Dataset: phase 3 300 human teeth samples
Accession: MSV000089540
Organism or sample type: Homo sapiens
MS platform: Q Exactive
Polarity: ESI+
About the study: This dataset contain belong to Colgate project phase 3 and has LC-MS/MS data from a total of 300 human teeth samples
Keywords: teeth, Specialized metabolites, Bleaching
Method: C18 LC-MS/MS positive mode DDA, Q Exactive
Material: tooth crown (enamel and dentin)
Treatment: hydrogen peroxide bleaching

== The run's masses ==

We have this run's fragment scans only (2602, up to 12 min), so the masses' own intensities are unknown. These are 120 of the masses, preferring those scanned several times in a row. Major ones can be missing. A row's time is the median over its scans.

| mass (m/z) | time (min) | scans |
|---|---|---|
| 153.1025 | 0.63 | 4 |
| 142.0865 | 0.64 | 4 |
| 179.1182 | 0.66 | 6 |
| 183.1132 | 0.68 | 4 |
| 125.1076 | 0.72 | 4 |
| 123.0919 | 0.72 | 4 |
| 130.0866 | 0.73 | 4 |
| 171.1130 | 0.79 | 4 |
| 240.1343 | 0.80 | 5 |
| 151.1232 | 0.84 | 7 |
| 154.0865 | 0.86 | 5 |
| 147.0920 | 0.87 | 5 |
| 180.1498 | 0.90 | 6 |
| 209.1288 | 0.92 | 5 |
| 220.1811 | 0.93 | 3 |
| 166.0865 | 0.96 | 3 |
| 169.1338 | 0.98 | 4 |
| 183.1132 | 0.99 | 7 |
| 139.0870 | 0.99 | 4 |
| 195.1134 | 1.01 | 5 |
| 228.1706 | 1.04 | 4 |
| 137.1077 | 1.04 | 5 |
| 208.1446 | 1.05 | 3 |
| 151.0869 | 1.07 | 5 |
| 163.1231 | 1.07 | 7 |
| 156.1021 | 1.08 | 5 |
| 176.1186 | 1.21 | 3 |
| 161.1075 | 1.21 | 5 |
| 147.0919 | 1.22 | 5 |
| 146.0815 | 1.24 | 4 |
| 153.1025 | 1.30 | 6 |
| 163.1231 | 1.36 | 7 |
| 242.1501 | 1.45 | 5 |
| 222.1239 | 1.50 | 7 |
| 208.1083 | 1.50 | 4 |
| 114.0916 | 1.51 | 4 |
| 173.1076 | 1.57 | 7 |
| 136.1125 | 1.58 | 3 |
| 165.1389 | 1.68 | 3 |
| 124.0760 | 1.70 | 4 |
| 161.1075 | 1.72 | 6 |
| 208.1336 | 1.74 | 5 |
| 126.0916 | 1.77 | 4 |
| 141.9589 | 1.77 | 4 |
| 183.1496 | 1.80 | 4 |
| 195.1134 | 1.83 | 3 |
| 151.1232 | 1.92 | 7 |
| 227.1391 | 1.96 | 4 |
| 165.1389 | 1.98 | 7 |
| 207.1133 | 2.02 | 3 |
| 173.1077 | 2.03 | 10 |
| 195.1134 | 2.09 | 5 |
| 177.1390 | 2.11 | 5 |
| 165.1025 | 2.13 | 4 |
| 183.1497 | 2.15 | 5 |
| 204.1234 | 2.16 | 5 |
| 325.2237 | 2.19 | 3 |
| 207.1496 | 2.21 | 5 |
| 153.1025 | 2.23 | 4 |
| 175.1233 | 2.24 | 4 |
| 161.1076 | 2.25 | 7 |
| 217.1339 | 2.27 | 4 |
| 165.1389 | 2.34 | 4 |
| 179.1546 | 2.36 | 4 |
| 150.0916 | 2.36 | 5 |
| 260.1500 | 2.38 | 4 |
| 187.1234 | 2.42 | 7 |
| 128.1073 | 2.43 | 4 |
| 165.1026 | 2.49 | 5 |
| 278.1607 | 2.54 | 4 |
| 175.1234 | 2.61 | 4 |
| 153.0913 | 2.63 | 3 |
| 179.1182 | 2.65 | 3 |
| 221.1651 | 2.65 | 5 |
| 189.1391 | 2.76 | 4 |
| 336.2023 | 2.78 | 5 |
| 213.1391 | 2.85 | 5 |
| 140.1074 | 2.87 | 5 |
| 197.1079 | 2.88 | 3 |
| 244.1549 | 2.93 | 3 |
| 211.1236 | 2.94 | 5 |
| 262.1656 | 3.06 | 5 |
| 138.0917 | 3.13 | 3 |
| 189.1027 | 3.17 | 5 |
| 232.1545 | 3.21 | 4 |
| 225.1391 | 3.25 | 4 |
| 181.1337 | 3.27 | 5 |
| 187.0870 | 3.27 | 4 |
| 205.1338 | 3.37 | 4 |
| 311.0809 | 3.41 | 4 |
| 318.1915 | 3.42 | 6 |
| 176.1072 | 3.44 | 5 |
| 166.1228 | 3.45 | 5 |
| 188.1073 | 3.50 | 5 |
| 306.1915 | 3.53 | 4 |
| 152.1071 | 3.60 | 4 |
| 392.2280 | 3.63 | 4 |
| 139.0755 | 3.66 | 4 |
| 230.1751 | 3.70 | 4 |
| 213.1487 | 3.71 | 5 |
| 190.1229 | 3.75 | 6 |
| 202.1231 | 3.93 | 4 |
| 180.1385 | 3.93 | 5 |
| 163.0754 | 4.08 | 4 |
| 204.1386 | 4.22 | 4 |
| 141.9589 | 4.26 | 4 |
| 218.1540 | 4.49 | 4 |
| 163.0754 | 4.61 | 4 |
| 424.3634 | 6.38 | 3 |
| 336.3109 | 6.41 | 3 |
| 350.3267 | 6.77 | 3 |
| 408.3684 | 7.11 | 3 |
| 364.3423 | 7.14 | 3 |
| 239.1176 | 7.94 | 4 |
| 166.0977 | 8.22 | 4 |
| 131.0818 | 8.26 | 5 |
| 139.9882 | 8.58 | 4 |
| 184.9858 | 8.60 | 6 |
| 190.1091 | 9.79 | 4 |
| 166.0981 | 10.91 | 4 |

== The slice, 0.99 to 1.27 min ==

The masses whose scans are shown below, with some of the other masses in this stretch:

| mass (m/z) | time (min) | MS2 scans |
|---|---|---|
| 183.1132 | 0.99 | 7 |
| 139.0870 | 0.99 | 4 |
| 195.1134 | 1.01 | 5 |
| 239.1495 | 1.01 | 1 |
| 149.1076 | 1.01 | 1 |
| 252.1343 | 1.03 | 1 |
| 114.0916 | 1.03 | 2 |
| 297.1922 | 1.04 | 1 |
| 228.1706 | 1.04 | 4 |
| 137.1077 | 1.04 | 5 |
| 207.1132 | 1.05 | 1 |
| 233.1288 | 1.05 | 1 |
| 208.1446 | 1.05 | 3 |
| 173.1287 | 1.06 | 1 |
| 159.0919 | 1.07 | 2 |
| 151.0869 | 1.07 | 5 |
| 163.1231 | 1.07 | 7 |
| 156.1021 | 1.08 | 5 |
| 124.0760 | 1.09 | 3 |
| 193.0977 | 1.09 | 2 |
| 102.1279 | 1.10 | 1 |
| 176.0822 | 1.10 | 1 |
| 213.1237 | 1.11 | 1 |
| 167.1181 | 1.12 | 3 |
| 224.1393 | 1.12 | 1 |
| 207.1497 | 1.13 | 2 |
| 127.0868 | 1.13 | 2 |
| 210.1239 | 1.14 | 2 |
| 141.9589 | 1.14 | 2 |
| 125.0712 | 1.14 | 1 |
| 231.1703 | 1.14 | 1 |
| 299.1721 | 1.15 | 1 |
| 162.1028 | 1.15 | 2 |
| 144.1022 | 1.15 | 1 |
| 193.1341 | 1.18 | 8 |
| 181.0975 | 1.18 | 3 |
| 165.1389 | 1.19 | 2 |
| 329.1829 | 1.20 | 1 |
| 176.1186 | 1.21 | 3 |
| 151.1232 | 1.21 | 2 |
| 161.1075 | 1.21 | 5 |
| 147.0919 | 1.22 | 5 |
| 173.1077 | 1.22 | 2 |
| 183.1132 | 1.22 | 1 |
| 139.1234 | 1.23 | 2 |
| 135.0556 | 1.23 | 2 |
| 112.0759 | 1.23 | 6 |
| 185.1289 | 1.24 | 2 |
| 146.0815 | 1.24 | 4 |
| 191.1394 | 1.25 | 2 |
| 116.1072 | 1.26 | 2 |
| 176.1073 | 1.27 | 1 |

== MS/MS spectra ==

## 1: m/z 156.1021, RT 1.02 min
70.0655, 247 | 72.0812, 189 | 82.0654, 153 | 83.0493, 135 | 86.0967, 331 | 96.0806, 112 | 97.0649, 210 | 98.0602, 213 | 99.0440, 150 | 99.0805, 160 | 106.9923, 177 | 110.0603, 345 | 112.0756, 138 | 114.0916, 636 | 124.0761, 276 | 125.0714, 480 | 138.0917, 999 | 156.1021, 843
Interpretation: Mass differences fit H2O to 138.0917, CH4O to 124.0761, C2H2O to 114.0916, C2H6O to 110.0603. Fragments: 138.0917 C8H12NO+, 114.0916 C6H12NO+. Ion C8H14NO2+, likely [M+H]+ of C8H13NO2; structure open.

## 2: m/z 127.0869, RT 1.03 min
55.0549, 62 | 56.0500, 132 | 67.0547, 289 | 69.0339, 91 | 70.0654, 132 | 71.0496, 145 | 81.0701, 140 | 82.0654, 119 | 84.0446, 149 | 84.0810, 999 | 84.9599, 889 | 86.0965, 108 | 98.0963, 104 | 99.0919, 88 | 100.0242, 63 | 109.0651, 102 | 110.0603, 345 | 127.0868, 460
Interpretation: Mass differences fit NH3 to 110.0603, HNCO to 84.0810, CH3NO to 82.0654. Fragments: 110.0603 C6H8NO+, 84.0810 C5H10N+, 84.0446 C4H6NO+, 71.0496 C4H7O+, 67.0547 C5H7+, 56.0500 C3H6N+. Ion C6H11N2O+, likely [M+H]+ of C6H10N2O; structure open.

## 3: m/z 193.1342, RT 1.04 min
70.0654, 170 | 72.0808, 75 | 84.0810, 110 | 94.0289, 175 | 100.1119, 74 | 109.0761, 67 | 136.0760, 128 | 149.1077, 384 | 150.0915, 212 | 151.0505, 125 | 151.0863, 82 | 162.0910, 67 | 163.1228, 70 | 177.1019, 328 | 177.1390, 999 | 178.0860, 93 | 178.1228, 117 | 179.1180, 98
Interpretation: Peaks explained: 177.1019 C10H13N2O+, 149.1077 C9H13N2+. Ion formula probably C11H17N2O+.

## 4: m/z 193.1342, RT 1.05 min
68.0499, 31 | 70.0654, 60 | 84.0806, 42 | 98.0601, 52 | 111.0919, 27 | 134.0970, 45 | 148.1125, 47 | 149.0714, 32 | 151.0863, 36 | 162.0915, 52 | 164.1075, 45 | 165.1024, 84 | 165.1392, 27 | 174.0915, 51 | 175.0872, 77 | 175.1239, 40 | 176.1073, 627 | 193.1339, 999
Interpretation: Assigned ions: 176.1073 C11H14NO+, 165.1024 C9H13N2O+, 98.0601 C5H8NO+, 70.0654 C4H8N+. Ion formula C11H17N2O+; adduct and structure open.

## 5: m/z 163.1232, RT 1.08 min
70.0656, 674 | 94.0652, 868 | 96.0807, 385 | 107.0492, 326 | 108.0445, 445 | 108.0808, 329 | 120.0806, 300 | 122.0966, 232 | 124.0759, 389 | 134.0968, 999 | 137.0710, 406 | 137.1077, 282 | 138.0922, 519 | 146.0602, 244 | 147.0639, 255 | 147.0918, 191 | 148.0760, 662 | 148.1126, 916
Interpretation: Ion formula C10H15N2+; adduct and structure open.

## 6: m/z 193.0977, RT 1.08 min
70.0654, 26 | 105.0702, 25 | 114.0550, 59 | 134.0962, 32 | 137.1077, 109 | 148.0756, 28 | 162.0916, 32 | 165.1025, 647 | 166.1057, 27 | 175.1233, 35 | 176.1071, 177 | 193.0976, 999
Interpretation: Fragments: 165.1025 C9H13N2O+, 137.1077 C8H13N2+, 134.0962 C9H12N+, 114.0550 C5H8NO2+. Ion formula C10H13N2O2+; adduct and structure open.

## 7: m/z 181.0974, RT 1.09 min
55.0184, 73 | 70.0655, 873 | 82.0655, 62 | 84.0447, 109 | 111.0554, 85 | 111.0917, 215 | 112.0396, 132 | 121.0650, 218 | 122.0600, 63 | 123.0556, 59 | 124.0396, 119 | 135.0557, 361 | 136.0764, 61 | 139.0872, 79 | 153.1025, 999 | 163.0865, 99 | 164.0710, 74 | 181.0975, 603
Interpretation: Ion formula C9H13N2O2+; adduct and structure open.

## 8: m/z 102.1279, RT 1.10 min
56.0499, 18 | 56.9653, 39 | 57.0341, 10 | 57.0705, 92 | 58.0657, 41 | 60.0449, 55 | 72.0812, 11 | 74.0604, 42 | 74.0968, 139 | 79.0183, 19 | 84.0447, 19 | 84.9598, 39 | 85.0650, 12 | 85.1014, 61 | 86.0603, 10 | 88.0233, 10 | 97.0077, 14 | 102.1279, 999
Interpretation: Mass differences fit NH3 to 85.1014, C2H4 to 74.0968, C2H7N to 57.0705. Fragments: 85.1014 C6H13+, 74.0968 C4H12N+, 72.0812 C4H10N+, 58.0657 C3H8N+, 57.0705 C4H9+. Likely Triethylamine, CCN(CC)CC (C6H15N, [M+H]+). Class: Organonitrogen compounds.
Possible structures for C6H15N [M+H]+ (probability):
- 72% Triethylamine, CCN(CC)CC
- 28% not listed

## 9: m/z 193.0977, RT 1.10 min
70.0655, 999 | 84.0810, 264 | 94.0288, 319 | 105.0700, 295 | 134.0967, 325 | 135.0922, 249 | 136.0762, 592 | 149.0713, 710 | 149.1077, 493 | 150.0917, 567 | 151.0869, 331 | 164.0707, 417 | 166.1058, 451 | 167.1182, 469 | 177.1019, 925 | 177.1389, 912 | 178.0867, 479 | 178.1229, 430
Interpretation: Mass differences fit C2H2O to 151.0869, HNCO to 150.0917, CO2 to 149.1077. Ion formula probably C10H13N2O2+. A better scan would help confirm this.
Possible structures (probability):
- 9% O=C1C2CCCN2C(=O)C2=CCCN12 as [M+H]+ (in silico)
- 3% Pelopurin A, O=C1C2CCCN2C(=O)C2(O)CCCN12 as [M+H-H2O]+
- 88% not listed

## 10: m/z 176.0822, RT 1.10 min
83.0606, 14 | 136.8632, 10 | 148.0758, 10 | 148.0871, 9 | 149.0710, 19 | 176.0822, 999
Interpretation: Fragments: 149.0710 C8H9N2O+, 148.0871 C8H10N3+, 83.0606 C4H7N2+. Ion C9H10N3O+, likely [M+H]+ of C9H9N3O; structure open.
Possible structures for C9H9N3O [M+H]+ (probability):
- 30% 3-amino-5-methyl-1H-1,6-naphthyridin-2-one, Cc1nccc2[nH]c(=O)c(N)cc12
- 8% 1,2-dimethylimidazo[4,5-c]pyridine-7-carbaldehyde, Cc1nc2cncc(C=O)c2n1C
- 6% 3-methylidene-1-pyrimidin-5-ylpyrrolidin-2-one, C=C1CCN(c2cncnc2)C1=O
- 56% not listed

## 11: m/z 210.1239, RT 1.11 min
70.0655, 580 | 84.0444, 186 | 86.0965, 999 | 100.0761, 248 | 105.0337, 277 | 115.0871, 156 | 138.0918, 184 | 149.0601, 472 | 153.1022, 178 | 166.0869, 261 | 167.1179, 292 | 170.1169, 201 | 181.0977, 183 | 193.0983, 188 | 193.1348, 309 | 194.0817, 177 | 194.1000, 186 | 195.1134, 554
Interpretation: Fragment formulas: 86.0965 C5H12N+, 70.0655 C4H8N+. Ion formula probably C10H16N3O2+.

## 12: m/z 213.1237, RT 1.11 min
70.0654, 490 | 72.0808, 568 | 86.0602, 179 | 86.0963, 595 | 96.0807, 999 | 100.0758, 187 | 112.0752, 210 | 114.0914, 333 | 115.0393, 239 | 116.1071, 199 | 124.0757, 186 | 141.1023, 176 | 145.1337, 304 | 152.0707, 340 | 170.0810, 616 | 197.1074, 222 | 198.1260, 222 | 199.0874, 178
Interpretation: Assigned product ions: 170.0810 C8H12NO3+, 96.0807 C6H10N+. Ion formula probably C10H17N2O3+.

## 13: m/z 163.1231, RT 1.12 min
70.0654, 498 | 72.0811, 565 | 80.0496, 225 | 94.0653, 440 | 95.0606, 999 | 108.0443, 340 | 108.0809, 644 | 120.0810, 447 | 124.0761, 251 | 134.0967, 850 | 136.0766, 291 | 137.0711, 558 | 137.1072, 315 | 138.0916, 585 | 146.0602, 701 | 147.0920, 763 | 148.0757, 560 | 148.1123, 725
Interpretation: Assigned ions: 147.0920 C9H11N2+, 134.0967 C9H12N+, 108.0809 C7H10N+, 95.0606 C5H7N2+, 72.0811 C4H10N+, 70.0654 C4H8N+. Ion formula C10H15N2+; adduct and structure open.

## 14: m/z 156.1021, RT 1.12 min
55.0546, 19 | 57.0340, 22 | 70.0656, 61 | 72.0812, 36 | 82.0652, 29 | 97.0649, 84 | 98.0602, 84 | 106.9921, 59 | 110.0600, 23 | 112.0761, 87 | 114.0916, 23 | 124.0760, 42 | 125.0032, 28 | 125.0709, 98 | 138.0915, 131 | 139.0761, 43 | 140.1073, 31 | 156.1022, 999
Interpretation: Ion formula C8H14NO2+; adduct and structure open.

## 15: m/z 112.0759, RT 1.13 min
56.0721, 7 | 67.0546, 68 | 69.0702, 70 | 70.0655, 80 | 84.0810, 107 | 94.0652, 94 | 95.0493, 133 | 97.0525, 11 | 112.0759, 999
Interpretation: Assigned product ions: 95.0493 C6H7O+, 94.0652 C6H8N+, 84.0810 C5H10N+, 70.0655 C4H8N+, 69.0702 C5H9+, 67.0546 C5H7+. Ion formula C6H10NO+; adduct and structure open.

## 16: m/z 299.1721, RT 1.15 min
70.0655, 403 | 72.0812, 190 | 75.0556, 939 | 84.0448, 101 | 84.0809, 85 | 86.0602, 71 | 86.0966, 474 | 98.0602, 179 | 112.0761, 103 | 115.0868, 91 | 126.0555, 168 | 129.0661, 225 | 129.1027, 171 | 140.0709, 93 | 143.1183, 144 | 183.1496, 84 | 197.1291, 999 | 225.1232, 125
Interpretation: Fragments: 197.1291 C10H17N2O2+, 86.0966 C5H12N+, 75.0556 C2H7N2O+. Ion C13H23N4O4+, likely [M+H]+ of C13H22N4O4; structure open.

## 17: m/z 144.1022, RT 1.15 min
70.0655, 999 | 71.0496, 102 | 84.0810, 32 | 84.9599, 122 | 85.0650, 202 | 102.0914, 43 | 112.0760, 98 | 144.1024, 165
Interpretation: Assigned product ions: 85.0650 C5H9O+, 71.0496 C4H7O+, 70.0655 C4H8N+. Ion formula C7H14NO2+; adduct and structure open.

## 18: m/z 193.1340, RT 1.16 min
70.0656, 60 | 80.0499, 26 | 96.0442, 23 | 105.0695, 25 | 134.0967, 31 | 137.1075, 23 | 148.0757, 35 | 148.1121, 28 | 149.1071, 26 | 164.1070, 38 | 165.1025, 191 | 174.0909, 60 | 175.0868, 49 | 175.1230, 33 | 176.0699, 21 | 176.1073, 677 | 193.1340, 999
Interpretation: Fragment formulas: 176.1073 C11H14NO+, 165.1025 C9H13N2O+. Ion formula C11H17N2O+; adduct and structure open.

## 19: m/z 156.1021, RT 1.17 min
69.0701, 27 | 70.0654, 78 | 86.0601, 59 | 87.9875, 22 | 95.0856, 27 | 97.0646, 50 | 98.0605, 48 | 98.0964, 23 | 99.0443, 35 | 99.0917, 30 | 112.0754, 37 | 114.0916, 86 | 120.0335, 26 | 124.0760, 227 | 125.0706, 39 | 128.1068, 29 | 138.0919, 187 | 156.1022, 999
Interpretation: Fragments: 138.0919 C8H12NO+, 124.0760 C7H10NO+, 114.0916 C6H12NO+. Ion formula C8H14NO2+; adduct and structure open.

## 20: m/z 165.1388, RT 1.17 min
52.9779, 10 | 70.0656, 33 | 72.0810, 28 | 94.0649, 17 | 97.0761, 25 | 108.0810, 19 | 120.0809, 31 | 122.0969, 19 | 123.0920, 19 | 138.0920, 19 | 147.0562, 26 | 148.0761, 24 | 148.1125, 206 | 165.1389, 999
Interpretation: Fragment formulas: 148.1125 C10H14N+, 122.0969 C8H12N+, 120.0809 C8H10N+, 97.0761 C5H9N2+, 72.0810 C4H10N+, 70.0656 C4H8N+. Ion formula C10H17N2+; adduct and structure open.

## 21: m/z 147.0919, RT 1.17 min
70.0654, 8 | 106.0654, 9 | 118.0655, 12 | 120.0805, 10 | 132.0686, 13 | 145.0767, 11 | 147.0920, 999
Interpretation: Fragment formulas: 120.0805 C8H10N+, 118.0655 C8H8N+, 106.0654 C7H8N+, 70.0654 C4H8N+. Ion formula C9H11N2+; adduct and structure open.

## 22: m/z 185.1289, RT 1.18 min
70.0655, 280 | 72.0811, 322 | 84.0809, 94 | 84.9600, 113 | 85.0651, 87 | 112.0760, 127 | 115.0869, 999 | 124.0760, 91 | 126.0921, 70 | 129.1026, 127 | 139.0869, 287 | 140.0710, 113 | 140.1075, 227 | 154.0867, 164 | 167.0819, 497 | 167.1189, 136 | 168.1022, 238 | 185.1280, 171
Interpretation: Peaks explained: 139.0869 C7H11N2O+, 115.0869 C5H11N2O+, 72.0811 C4H10N+. Ion C9H17N2O2+, likely [M+H]+ of C9H16N2O2; structure open.

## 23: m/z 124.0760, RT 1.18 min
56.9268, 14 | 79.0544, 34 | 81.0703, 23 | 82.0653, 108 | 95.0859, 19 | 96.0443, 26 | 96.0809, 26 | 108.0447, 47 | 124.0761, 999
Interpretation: Fragment formulas: 108.0447 C6H6NO+, 96.0809 C6H10N+, 96.0443 C5H6NO+, 82.0653 C5H8N+, 81.0703 C6H9+, 79.0544 C6H7+. Ion formula C7H10NO+; adduct and structure open.

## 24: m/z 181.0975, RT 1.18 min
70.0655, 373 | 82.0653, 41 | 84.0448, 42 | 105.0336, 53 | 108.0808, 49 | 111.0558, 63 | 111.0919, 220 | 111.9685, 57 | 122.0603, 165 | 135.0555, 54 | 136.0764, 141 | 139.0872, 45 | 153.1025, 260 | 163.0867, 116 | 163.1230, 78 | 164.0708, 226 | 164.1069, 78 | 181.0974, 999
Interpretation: Assigned ions: 164.0708 C9H10NO2+, 153.1025 C8H13N2O+, 70.0655 C4H8N+. Ion formula C9H13N2O2+; adduct and structure open.

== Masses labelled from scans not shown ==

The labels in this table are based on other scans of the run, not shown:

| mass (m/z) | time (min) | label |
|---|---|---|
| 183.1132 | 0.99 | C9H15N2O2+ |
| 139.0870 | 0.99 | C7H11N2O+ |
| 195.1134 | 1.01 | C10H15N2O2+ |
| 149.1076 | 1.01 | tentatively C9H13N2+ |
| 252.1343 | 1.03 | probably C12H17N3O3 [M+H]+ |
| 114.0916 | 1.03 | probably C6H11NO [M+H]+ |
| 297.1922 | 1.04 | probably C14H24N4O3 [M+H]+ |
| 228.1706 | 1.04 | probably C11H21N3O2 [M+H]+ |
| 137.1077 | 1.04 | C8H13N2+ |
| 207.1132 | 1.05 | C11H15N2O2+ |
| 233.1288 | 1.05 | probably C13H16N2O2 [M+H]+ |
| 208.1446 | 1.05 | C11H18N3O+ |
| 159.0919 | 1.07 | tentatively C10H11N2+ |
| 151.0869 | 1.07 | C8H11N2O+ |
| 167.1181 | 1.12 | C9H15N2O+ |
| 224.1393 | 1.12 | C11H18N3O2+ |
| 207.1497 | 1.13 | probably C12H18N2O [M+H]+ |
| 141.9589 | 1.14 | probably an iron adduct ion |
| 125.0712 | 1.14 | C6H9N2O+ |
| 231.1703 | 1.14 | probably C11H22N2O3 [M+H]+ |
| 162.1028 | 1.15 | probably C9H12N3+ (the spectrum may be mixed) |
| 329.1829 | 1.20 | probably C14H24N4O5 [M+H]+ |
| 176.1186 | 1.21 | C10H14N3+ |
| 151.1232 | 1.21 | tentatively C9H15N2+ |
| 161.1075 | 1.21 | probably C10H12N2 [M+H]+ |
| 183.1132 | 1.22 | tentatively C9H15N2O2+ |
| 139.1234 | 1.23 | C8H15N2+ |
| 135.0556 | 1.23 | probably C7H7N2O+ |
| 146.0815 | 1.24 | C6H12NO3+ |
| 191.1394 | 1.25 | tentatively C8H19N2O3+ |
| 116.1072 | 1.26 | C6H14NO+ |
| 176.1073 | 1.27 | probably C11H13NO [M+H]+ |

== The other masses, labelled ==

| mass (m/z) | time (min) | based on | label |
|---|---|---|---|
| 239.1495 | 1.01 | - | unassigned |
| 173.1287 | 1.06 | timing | probably [M+NH4]+ of the molecule that gives 156.1021 (C8H13NO2) |
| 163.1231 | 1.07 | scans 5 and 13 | probably C10H15N2+ |
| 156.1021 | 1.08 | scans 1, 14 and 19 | probably C8H13NO2 [M+H]+ |
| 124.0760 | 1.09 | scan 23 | C7H10NO+ |
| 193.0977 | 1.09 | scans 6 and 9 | C10H13N2O2+ |
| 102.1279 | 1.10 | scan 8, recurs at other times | likely Triethylamine, C6H15N [M+H]+, usually a lab contaminant (perhaps background, or a peak's tail) |
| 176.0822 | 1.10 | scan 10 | probably C9H9N3O [M+H]+ |
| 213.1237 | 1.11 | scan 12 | tentatively C10H17N2O3+ |
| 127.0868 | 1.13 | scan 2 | probably C6H10N2O [M+H]+ |
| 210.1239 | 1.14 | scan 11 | tentatively C10H16N3O2+ |
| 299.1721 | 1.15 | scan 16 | probably C13H22N4O4 [M+H]+ |
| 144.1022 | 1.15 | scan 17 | C7H14NO2+ |
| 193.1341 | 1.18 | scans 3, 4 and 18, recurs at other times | tentatively C11H17N2O+ (perhaps background, or a peak's tail) |
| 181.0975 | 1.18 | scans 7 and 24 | C9H13N2O2+ |
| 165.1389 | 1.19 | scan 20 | C10H17N2+ |
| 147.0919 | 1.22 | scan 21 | C9H11N2+ |
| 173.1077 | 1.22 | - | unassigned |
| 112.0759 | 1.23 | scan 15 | C6H10NO+ |
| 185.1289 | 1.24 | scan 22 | probably C9H16N2O2 [M+H]+ |

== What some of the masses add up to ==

- At 1.08 min, 2 masses probably come from one molecule, C8H13NO2: 156.1021 [M+H]+ and 173.1287 [M+NH4]+.